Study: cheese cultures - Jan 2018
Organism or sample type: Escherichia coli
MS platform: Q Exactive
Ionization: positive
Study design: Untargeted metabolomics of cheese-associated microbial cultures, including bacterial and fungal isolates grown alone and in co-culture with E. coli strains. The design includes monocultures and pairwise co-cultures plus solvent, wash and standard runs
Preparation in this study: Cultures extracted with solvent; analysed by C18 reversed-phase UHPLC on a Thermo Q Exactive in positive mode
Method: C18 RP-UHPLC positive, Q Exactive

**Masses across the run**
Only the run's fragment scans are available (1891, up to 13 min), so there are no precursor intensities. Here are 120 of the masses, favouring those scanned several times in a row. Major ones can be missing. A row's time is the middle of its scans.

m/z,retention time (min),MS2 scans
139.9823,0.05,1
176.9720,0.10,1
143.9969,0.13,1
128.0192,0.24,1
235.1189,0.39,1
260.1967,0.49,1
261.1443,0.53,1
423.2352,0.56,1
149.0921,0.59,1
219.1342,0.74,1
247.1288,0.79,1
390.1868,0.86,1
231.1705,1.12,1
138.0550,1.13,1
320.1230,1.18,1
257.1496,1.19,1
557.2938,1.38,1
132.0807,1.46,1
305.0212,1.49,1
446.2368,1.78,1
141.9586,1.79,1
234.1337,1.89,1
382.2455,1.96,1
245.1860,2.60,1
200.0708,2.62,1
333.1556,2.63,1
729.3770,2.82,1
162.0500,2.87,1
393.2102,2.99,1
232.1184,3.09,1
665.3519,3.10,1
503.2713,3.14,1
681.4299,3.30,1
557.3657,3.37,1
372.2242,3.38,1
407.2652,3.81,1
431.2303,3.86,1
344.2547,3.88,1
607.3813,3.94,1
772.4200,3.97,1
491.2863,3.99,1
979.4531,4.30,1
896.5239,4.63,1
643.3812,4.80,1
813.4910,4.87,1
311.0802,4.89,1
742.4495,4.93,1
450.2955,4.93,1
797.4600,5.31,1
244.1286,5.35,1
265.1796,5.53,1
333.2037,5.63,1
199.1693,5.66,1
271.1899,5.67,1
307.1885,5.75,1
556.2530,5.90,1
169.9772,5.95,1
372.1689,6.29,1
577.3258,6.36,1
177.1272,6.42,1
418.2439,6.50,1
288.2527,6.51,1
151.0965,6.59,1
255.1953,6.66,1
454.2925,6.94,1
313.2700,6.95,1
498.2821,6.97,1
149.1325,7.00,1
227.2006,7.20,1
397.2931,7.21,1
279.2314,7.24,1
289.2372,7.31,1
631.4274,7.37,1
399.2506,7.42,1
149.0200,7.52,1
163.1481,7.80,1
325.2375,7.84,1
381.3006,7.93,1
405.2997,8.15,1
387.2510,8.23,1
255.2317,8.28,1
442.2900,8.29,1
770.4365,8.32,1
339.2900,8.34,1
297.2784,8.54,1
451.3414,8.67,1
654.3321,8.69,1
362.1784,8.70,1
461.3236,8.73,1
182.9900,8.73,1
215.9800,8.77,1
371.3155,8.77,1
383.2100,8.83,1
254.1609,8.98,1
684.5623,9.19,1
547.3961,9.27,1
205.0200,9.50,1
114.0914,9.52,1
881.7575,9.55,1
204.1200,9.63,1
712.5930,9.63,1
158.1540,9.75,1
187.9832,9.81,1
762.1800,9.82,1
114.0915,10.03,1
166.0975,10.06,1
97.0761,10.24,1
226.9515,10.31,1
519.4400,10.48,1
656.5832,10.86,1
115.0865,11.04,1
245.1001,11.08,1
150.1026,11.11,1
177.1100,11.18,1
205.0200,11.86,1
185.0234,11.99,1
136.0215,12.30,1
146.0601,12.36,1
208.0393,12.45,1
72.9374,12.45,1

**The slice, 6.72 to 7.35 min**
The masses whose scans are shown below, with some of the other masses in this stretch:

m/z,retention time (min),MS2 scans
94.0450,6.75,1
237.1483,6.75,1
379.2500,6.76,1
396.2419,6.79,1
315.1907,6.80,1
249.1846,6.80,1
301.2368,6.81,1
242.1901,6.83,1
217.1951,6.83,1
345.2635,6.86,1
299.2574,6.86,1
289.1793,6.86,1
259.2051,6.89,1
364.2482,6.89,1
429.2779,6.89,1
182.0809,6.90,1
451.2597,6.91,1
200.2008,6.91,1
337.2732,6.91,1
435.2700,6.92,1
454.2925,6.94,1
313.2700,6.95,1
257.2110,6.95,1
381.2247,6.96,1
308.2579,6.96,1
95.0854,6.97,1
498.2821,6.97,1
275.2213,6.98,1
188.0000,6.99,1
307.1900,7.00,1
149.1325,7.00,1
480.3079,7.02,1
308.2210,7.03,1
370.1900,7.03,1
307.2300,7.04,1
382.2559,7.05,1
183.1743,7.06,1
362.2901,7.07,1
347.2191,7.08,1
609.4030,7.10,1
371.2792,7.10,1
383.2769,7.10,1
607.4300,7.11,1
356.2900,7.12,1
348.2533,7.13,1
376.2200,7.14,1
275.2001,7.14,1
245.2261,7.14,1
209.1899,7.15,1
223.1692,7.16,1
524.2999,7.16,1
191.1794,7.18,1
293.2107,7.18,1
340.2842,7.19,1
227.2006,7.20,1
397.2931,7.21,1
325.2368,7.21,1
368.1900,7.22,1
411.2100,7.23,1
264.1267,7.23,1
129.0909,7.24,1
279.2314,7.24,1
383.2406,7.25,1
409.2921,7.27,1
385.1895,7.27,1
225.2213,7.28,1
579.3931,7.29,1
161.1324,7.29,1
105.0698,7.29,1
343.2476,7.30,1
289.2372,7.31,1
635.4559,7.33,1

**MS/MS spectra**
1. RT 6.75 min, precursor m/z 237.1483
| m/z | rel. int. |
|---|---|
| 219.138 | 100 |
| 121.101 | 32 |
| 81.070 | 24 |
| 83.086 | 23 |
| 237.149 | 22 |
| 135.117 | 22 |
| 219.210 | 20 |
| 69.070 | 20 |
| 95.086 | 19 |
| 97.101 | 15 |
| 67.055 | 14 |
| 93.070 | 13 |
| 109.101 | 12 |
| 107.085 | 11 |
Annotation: Likely formula C14H20O3 ([M+H]+, ion C14H21O3+).
Annotated peaks: m/z 67.055 C5H7+ (loss of C9H14O3); m/z 69.070 C5H9+ (loss of C9H12O3); m/z 81.070 C6H9+ (loss of C8H12O3); m/z 83.086 C6H11+ (loss of C8H10O3); m/z 93.070 C7H9+ (loss of C7H12O3); m/z 95.086 C7H11+ (loss of C7H10O3); m/z 97.101 C7H13+ (loss of C7H8O3); m/z 107.085 C8H11+ (loss of C6H10O3); m/z 109.101 C8H13+ (loss of C6H8O3); m/z 121.101 C9H13+ (loss of C5H8O3); m/z 135.117 C10H15+ (loss of C4H6O3); m/z 219.138 C14H19O2+ (loss of H2O); m/z 237.149 precursor

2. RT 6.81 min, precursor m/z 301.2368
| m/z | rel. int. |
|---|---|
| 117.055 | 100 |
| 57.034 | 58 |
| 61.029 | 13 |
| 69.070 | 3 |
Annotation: Likely formula C17H32O4 ([M+H]+, ion C17H33O4+).
Possible structures for C17H32O4 [M+H]+ (probability): CCCCCCCCCCCC1OCC2OCC(O)C2O1 (12%); CCCCCCCCCCCC1OCC(COC(C)=O)O1 (in silico) (4%); none of these (84%)
Annotated peaks: m/z 57.034 C3H5O+; m/z 61.029 C2H5O2+; m/z 117.055 C5H9O3+ (loss of C12H24O)

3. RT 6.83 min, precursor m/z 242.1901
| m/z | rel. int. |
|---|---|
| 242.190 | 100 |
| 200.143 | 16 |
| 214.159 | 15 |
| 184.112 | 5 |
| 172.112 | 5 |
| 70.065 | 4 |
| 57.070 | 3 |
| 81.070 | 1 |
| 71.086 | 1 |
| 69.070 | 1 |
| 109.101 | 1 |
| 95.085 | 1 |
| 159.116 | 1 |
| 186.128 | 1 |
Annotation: The ion is C17H24N+.
Annotated peaks: m/z 57.070 C4H9+ (loss of C13H15N); m/z 69.070 C5H9+ (loss of C12H15N); m/z 70.065 C4H8N+ (loss of C13H16); m/z 71.086 C5H11+ (loss of C12H13N); m/z 81.070 C6H9+ (loss of C11H15N); m/z 95.085 C7H11+ (loss of C10H13N); m/z 109.101 C8H13+ (loss of C9H11N); m/z 159.116 C12H15+ (loss of C5H9N); m/z 172.112 C12H14N+ (loss of C5H10); m/z 184.112 C13H14N+ (loss of C4H10); m/z 186.128 C13H16N+ (loss of C4H8); m/z 200.143 C14H18N+ (loss of C3H6); m/z 214.159 C15H20N+ (loss of C2H4); m/z 242.190 precursor

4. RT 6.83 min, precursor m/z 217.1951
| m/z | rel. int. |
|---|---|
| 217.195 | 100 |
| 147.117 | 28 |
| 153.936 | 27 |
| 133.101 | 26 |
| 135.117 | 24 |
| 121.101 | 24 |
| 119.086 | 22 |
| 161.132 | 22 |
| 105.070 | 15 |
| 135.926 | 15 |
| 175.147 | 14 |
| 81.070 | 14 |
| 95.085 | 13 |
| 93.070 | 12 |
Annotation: The ion is C16H25+.
Annotated peaks: m/z 81.070 C6H9+ (loss of C10H16); m/z 93.070 C7H9+ (loss of C9H16); m/z 95.085 C7H11+ (loss of C9H14); m/z 105.070 C8H9+ (loss of C8H16); m/z 119.086 C9H11+ (loss of C7H14); m/z 121.101 C9H13+ (loss of C7H12); m/z 133.101 C10H13+ (loss of C6H12); m/z 135.117 C10H15+ (loss of C6H10); m/z 147.117 C11H15+ (loss of C5H10); m/z 161.132 C12H17+ (loss of C4H8); m/z 175.147 C13H19+ (loss of C3H6); m/z 217.195 precursor

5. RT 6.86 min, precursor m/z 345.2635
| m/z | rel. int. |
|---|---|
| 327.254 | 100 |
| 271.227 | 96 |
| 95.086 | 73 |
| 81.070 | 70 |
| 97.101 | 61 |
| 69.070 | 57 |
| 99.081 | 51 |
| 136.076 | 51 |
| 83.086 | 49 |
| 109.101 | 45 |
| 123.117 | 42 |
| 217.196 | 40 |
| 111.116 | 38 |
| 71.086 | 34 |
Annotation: Likely formula C19H36O5 ([M+H]+, ion C19H37O5+).
Annotated peaks: m/z 69.070 C5H9+; m/z 71.086 C5H11+; m/z 81.070 C6H9+; m/z 83.086 C6H11+; m/z 95.086 C7H11+; m/z 97.101 C7H13+; m/z 99.081 C6H11O+; m/z 109.101 C8H13+; m/z 111.116 C8H15+; m/z 123.117 C9H15+; m/z 217.196 C16H25+; m/z 271.227 C16H31O3+ (loss of C3H6O2); m/z 327.254 C19H35O4+ (loss of H2O)

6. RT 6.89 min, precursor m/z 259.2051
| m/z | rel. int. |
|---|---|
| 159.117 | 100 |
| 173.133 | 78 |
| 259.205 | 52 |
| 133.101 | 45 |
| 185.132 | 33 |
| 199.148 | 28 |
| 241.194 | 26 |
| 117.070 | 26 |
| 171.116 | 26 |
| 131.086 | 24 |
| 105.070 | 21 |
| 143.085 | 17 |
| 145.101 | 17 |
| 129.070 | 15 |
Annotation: The ion is C18H27O+. Class: Fatty Acyls.
Annotated peaks: m/z 105.070 C8H9+ (loss of C10H18O); m/z 117.070 C9H9+ (loss of C9H18O); m/z 129.070 C10H9+ (loss of C8H18O); m/z 131.086 C10H11+ (loss of C8H16O); m/z 133.101 C10H13+ (loss of C8H14O); m/z 143.085 C11H11+ (loss of C7H16O); m/z 145.101 C11H13+ (loss of C7H14O); m/z 159.117 C12H15+ (loss of C6H12O); m/z 171.116 C13H15+ (loss of C5H12O); m/z 173.133 C13H17+ (loss of C5H10O); m/z 185.132 C14H17+ (loss of C4H10O); m/z 199.148 C15H19+ (loss of C3H8O); m/z 241.194 C18H25+ (loss of H2O); m/z 259.205 precursor

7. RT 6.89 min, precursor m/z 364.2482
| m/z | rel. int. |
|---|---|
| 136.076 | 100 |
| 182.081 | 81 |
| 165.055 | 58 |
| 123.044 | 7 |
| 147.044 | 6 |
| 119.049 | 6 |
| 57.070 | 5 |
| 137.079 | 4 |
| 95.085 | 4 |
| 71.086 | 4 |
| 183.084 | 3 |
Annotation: C21H33NO4, seen as [M+H]+. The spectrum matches N-Dodecanoyl-L-Tyrosine, CCCCCCCCCCCC(=O)NC(Cc1ccc(O)cc1)C(=O)O (MSI level 2). Branching and double-bond position are not determined by this spectrum.
Annotated peaks: m/z 57.070 C4H9+; m/z 71.086 C5H11+; m/z 95.085 C7H11+; m/z 119.049 C8H7O+; m/z 123.044 C7H7O2+; m/z 136.076 C8H10NO+; m/z 147.044 C9H7O2+; m/z 165.055 C9H9O3+ (loss of C12H25NO); m/z 182.081 C9H12NO3+ (loss of C12H22O)

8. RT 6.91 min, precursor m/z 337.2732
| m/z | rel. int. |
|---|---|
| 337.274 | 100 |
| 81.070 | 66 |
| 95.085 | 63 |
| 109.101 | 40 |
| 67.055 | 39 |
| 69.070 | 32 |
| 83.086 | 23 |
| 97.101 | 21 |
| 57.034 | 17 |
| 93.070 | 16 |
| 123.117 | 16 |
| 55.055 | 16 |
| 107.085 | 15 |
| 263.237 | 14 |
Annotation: The ion is C21H37O3+.
Annotated peaks: m/z 55.055 C4H7+; m/z 57.034 C3H5O+; m/z 67.055 C5H7+; m/z 69.070 C5H9+; m/z 81.070 C6H9+; m/z 83.086 C6H11+; m/z 93.070 C7H9+; m/z 95.085 C7H11+; m/z 97.101 C7H13+; m/z 107.085 C8H11+; m/z 109.101 C8H13+; m/z 123.117 C9H15+; m/z 263.237 C18H31O+ (loss of C3H6O2); m/z 337.274 precursor

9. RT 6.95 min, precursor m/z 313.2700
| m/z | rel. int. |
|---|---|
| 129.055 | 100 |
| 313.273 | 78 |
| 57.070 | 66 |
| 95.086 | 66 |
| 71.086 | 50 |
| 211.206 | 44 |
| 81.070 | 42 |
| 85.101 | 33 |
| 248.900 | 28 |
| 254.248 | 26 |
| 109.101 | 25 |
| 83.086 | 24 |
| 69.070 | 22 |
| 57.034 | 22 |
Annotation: Low-mass fragments fit 109.101 C8H13+, 95.086 C7H11+, 85.101 C6H13+, 83.086 C6H11+, 81.070 C6H9+, 71.086 C5H11+, 69.070 C5H9+, 57.070 C4H9+, 57.034 C3H5O+. No formula scored well. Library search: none.

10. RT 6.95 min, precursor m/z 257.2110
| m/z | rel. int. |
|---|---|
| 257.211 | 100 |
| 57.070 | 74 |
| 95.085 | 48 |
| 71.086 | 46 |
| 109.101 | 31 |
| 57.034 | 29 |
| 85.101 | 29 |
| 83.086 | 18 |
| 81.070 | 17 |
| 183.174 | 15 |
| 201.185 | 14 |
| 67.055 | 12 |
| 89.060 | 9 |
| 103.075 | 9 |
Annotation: The ion is C15H29O3+. Class: Glycerolipids.
Annotated peaks: m/z 57.034 C3H5O+; m/z 57.070 C4H9+; m/z 67.055 C5H7+ (loss of C10H22O3); m/z 71.086 C5H11+ (loss of C10H18O3); m/z 81.070 C6H9+ (loss of C9H20O3); m/z 83.086 C6H11+ (loss of C9H18O3); m/z 85.101 C6H13+ (loss of C9H16O3); m/z 95.085 C7H11+ (loss of C8H18O3); m/z 103.075 C5H11O2+ (loss of C10H18O); m/z 109.101 C8H13+ (loss of C7H16O3); m/z 183.174 C12H23O+ (loss of C3H6O2); m/z 201.185 C12H25O2+ (loss of C3H4O); m/z 257.211 precursor

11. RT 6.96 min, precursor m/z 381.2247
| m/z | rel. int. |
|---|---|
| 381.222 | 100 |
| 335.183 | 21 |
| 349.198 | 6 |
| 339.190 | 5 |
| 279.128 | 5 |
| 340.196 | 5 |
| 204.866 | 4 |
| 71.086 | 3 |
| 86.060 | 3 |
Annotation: Mass differences fit CH4O to 349.198, C2H6O to 335.183. Low-mass fragments fit 86.060 C4H8NO+, 71.086 C5H11+. No formula scored well. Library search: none.

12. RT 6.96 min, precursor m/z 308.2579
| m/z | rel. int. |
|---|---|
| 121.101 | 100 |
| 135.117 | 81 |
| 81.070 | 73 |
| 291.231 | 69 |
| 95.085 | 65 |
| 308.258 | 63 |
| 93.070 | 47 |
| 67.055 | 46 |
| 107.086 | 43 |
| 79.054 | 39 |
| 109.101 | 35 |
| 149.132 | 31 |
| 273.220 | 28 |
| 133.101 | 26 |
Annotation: The ion is C19H34NO2+.
Annotated peaks: m/z 67.055 C5H7+; m/z 79.054 C6H7+; m/z 81.070 C6H9+; m/z 93.070 C7H9+; m/z 95.085 C7H11+; m/z 107.086 C8H11+; m/z 109.101 C8H13+ (loss of C11H21NO2); m/z 121.101 C9H13+ (loss of C10H21NO2); m/z 133.101 C10H13+ (loss of C9H21NO2); m/z 135.117 C10H15+ (loss of C9H19NO2); m/z 149.132 C11H17+ (loss of C8H17NO2); m/z 291.231 C19H31O2+ (loss of NH3); m/z 308.258 precursor

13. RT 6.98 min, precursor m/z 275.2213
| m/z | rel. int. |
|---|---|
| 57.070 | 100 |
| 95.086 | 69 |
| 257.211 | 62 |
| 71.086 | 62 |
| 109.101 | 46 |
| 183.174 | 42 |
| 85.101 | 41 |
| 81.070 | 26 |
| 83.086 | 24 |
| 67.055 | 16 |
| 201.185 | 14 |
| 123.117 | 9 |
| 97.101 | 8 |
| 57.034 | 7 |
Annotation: Lipid MG 12:0 (C15H30O4, [M+H]+); chains and positions are not fixed.
Annotated peaks: m/z 57.034 C3H5O+; m/z 57.070 C4H9+; m/z 67.055 C5H7+; m/z 71.086 C5H11+; m/z 81.070 C6H9+; m/z 83.086 C6H11+ (loss of C9H20O4); m/z 85.101 C6H13+ (loss of C9H18O4); m/z 95.086 C7H11+; m/z 97.101 C7H13+ (loss of C8H18O4); m/z 109.101 C8H13+; m/z 123.117 C9H15+; m/z 183.174 C12H23O+ (loss of C3H8O3); m/z 201.185 C12H25O2+ (loss of C3H6O2); m/z 257.211 C15H29O3+ (loss of H2O)

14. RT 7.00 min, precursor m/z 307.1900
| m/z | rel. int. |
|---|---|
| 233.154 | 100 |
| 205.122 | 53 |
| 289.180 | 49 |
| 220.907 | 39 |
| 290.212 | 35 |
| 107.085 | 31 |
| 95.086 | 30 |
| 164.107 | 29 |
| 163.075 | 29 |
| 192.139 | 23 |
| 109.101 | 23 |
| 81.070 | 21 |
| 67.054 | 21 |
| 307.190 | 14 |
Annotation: The ion is C18H27O4+.
Annotated peaks: m/z 67.054 C5H7+; m/z 81.070 C6H9+; m/z 95.086 C7H11+; m/z 107.085 C8H11+; m/z 109.101 C8H13+ (loss of C10H14O4); m/z 163.075 C10H11O2+ (loss of C8H16O2); m/z 205.122 C13H17O2+ (loss of C5H10O2); m/z 233.154 C15H21O2+ (loss of C3H6O2); m/z 289.180 C18H25O3+ (loss of H2O); m/z 307.190 precursor

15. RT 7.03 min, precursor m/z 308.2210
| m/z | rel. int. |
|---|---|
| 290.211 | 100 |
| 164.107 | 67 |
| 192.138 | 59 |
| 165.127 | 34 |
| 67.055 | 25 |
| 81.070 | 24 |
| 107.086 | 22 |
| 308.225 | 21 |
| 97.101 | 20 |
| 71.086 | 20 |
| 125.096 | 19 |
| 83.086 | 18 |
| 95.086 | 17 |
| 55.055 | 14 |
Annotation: Ion formula probably C18H30NO3+.
Annotated peaks: m/z 55.055 C4H7+; m/z 67.055 C5H7+; m/z 71.086 C5H11+; m/z 81.070 C6H9+; m/z 83.086 C6H11+; m/z 95.086 C7H11+; m/z 97.101 C7H13+; m/z 107.086 C8H11+; m/z 125.096 C8H13O+ (loss of C10H17NO2); m/z 164.107 C10H14NO+ (loss of C8H16O2); m/z 165.127 C11H17O+ (loss of C7H13NO2); m/z 192.138 C12H18NO+ (loss of C6H12O2); m/z 290.211 C18H28NO2+ (loss of H2O); m/z 308.225 precursor

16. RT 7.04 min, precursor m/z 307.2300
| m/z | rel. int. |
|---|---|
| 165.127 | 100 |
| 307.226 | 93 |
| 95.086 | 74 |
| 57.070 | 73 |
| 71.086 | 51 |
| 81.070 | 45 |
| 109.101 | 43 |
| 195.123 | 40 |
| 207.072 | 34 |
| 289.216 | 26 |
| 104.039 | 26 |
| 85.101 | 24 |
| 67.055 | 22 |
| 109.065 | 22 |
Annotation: Formula candidates: C16H35O3S+ 0.82. Top candidate: [M+H]+ of C16H34O3S. Assuming C16H35O3S+: assigned ions: 165.127 C11H17O+, 109.101 C8H13+, 109.065 C7H9O+, 95.086 C7H11+, 85.101 C6H13+, 81.070 C6H9+, 71.086 C5H11+, 67.055 C5H7+, 57.070 C4H9+. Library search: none.

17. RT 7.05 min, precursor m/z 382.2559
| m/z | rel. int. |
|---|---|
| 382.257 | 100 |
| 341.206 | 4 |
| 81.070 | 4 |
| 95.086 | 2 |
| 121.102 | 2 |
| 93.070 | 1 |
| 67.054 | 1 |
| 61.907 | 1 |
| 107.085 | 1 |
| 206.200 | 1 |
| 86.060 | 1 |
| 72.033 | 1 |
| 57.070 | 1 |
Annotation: Low-mass fragments fit 121.102 C9H13+, 107.085 C8H11+, 95.086 C7H11+, 93.070 C7H9+, 86.060 C4H8NO+, 81.070 C6H9+, 67.054 C5H7+, 57.070 C4H9+. No formula scored well. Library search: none.

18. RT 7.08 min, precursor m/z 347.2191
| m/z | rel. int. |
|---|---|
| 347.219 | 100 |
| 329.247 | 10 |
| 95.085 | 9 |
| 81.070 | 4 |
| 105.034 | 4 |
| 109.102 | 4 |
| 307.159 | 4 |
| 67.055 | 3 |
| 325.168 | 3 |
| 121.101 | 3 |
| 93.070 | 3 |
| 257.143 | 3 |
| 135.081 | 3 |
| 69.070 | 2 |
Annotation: Ion formula probably C19H32NaO4+. This ion alone may not settle the call.
Annotated peaks: m/z 67.055 C5H7+; m/z 69.070 C5H9+; m/z 81.070 C6H9+; m/z 93.070 C7H9+; m/z 95.085 C7H11+; m/z 105.034 C7H5O+; m/z 109.102 C8H13+; m/z 121.101 C9H13+; m/z 135.081 C9H11O+; m/z 347.219 precursor

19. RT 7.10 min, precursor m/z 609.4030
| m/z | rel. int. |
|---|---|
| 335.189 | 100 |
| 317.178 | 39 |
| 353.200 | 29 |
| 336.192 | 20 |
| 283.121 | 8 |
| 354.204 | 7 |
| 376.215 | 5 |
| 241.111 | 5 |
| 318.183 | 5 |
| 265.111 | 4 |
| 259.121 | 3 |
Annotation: Formula candidates: C33H58N2O6P+ 0.11. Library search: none.

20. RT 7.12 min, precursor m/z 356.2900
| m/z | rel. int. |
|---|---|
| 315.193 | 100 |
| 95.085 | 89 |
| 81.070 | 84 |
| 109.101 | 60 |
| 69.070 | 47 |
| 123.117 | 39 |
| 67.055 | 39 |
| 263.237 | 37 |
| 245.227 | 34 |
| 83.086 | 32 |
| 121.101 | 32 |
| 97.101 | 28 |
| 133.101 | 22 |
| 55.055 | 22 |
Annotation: Low-mass fragments fit 133.101 C10H13+, 123.117 C9H15+, 121.101 C9H13+, 109.101 C8H13+, 97.101 C7H13+, 95.085 C7H11+, 83.086 C6H11+, 81.070 C6H9+, 69.070 C5H9+, 67.055 C5H7+, 55.055 C4H7+. No formula scored well. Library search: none.

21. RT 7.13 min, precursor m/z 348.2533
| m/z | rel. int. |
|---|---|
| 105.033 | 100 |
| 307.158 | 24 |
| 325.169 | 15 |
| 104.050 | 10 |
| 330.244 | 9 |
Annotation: The ion is C21H34NO3+. Class: Benzene and substituted derivatives.
Annotated peaks: m/z 104.050 C7H6N+; m/z 105.033 C7H5O+

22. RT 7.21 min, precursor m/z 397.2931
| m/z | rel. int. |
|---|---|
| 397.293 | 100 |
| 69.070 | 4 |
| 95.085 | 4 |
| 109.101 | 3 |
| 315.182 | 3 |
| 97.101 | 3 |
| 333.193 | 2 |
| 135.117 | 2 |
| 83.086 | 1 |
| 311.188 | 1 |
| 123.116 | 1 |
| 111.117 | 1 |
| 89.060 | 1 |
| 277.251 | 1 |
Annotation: Low-mass fragments fit 135.117 C10H15+, 123.116 C9H15+, 111.117 C8H15+, 109.101 C8H13+, 97.101 C7H13+, 95.085 C7H11+, 89.060 C4H9O2+, 83.086 C6H11+, 69.070 C5H9+. Commonly read as 89.060 (polyethylene glycol unit), though other structures fit. No formula scored well. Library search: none.

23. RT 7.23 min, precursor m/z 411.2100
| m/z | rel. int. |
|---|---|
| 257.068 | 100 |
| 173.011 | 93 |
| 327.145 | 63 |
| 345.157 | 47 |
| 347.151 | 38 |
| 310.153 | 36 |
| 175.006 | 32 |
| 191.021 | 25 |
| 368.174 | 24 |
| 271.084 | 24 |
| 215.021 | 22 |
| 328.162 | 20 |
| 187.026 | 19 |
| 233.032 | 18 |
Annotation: No formula scored well. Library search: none.

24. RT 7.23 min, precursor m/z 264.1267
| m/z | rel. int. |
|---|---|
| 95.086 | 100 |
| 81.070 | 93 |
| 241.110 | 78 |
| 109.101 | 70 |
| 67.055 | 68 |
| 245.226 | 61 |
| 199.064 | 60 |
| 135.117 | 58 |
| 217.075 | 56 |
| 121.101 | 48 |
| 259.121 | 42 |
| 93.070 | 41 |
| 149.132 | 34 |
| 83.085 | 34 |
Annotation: Low-mass fragments fit 149.132 C11H17+, 135.117 C10H15+, 121.101 C9H13+, 109.101 C8H13+, 95.086 C7H11+, 93.070 C7H9+, 83.085 C6H11+, 81.070 C6H9+, 67.055 C5H7+. No formula scored well. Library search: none.

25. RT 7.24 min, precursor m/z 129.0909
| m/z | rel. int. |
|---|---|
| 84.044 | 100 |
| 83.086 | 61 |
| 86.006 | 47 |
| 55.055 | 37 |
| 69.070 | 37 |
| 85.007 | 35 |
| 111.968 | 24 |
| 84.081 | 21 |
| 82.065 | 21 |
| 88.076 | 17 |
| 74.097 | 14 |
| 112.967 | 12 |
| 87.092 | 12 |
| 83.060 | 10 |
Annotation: Mass differences fit CH2O2 to 83.086, C2H4O2 to 69.070. Low-mass fragments fit 88.076 C4H10NO+, 87.092 C4H11N2+, 84.081 C5H10N+, 84.044 C4H6NO+, 83.086 C6H11+, 83.060 C4H7N2+, 82.065 C5H8N+, 69.070 C5H9+, 55.055 C4H7+. Commonly read as 84.081 (lysine or pipecolate immonium), 84.044 (glutamate or glutamine fragment), though other structures fit. No formula scored well. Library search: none.

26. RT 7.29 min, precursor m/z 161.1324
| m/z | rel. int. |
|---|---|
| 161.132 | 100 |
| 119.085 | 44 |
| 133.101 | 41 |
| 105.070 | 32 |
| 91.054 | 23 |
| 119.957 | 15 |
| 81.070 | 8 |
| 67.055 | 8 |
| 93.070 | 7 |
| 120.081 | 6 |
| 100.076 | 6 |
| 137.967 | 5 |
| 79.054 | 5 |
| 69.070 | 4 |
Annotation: Mass differences fit C2H4 to 133.101, C3H6 to 119.085, C4H8 to 105.070, C5H8 to 93.070. Low-mass fragments fit 133.101 C10H13+, 119.085 C9H11+, 105.070 C8H9+, 93.070 C7H9+, 91.054 C7H7+, 81.070 C6H9+, 79.054 C6H7+, 69.070 C5H9+, 67.055 C5H7+. Commonly read as 91.054 (benzyl or tropylium), though other structures fit. No formula scored well. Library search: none.

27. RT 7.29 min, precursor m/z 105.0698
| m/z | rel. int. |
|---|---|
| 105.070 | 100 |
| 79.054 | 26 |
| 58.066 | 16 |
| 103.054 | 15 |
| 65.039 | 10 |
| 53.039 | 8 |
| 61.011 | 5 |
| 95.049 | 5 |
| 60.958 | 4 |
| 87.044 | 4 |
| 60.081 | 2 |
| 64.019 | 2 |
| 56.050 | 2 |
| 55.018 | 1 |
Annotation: The ion is C8H9+.

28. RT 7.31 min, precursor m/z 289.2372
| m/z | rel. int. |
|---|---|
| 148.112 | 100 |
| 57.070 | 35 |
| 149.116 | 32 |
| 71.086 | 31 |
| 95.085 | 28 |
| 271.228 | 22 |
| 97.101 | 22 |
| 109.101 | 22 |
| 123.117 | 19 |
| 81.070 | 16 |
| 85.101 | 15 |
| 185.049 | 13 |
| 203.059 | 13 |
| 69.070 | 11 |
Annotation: The ion is C16H33O4+. Class: Glycerolipids.
Annotated peaks: m/z 57.070 C4H9+; m/z 69.070 C5H9+; m/z 71.086 C5H11+; m/z 81.070 C6H9+; m/z 85.101 C6H13+; m/z 95.085 C7H11+; m/z 97.101 C7H13+ (loss of C9H20O4); m/z 109.101 C8H13+; m/z 123.117 C9H15+; m/z 271.228 C16H31O3+ (loss of H2O)

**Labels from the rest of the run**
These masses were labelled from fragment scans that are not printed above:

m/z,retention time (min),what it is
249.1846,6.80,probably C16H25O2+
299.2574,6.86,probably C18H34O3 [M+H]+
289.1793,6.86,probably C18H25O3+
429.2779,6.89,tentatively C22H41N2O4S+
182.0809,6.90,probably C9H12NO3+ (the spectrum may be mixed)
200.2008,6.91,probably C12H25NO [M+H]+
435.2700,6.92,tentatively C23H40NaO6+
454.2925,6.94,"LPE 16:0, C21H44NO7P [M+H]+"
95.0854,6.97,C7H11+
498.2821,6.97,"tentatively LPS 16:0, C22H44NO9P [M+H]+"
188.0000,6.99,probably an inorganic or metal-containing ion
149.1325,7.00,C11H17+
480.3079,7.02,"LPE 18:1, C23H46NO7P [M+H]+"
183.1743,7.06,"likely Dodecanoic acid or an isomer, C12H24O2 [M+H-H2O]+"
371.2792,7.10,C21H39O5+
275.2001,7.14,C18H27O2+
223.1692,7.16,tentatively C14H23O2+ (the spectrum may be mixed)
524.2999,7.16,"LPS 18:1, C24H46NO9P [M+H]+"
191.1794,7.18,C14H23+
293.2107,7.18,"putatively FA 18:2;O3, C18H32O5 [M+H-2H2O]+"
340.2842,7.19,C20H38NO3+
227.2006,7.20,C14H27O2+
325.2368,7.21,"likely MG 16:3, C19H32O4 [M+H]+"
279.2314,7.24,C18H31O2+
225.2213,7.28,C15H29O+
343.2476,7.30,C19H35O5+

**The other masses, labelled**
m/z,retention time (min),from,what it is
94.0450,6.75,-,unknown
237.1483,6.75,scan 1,probably C14H20O3 [M+H]+
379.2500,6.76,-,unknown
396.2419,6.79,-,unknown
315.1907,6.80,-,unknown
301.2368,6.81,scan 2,probably C17H32O4 [M+H]+
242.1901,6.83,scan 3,C17H24N+
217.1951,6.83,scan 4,C16H25+
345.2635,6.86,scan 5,probably C19H36O5 [M+H]+
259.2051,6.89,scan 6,C18H27O+
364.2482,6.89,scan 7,"putatively N-Dodecanoyl-L-Tyrosine or an isomer, C21H33NO4 [M+H]+"
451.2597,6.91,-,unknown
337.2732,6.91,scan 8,C21H37O3+
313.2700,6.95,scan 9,unknown
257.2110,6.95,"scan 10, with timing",probably [M+H-H2O]+ of the molecule that gives 275.2213 (MG 12:0)
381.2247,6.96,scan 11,unknown
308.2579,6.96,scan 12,C19H34NO2+
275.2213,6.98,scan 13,"MG 12:0, C15H30O4 [M+H]+"
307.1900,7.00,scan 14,C18H27O4+
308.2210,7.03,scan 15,tentatively C18H30NO3+
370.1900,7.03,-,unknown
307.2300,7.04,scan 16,unknown
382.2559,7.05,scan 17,unknown
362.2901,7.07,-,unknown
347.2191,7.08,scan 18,tentatively C19H32NaO4+
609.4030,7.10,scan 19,unknown
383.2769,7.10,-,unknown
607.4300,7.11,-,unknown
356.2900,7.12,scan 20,unknown
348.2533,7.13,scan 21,C21H34NO3+
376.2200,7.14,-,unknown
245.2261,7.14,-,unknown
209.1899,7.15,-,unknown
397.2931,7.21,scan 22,unknown
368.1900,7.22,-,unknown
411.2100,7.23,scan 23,unknown
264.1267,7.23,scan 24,unknown
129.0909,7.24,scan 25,unknown
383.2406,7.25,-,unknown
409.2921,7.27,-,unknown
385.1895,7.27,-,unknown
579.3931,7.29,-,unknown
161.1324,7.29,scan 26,unknown
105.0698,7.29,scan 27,probably C8H9+
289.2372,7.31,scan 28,C16H33O4+
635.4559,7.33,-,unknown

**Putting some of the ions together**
- At 6.98 min, 2 masses probably come from one molecule, MG 12:0 (C15H30O4): 275.2213 [M+H]+ and 257.2110 [M+H-H2O]+.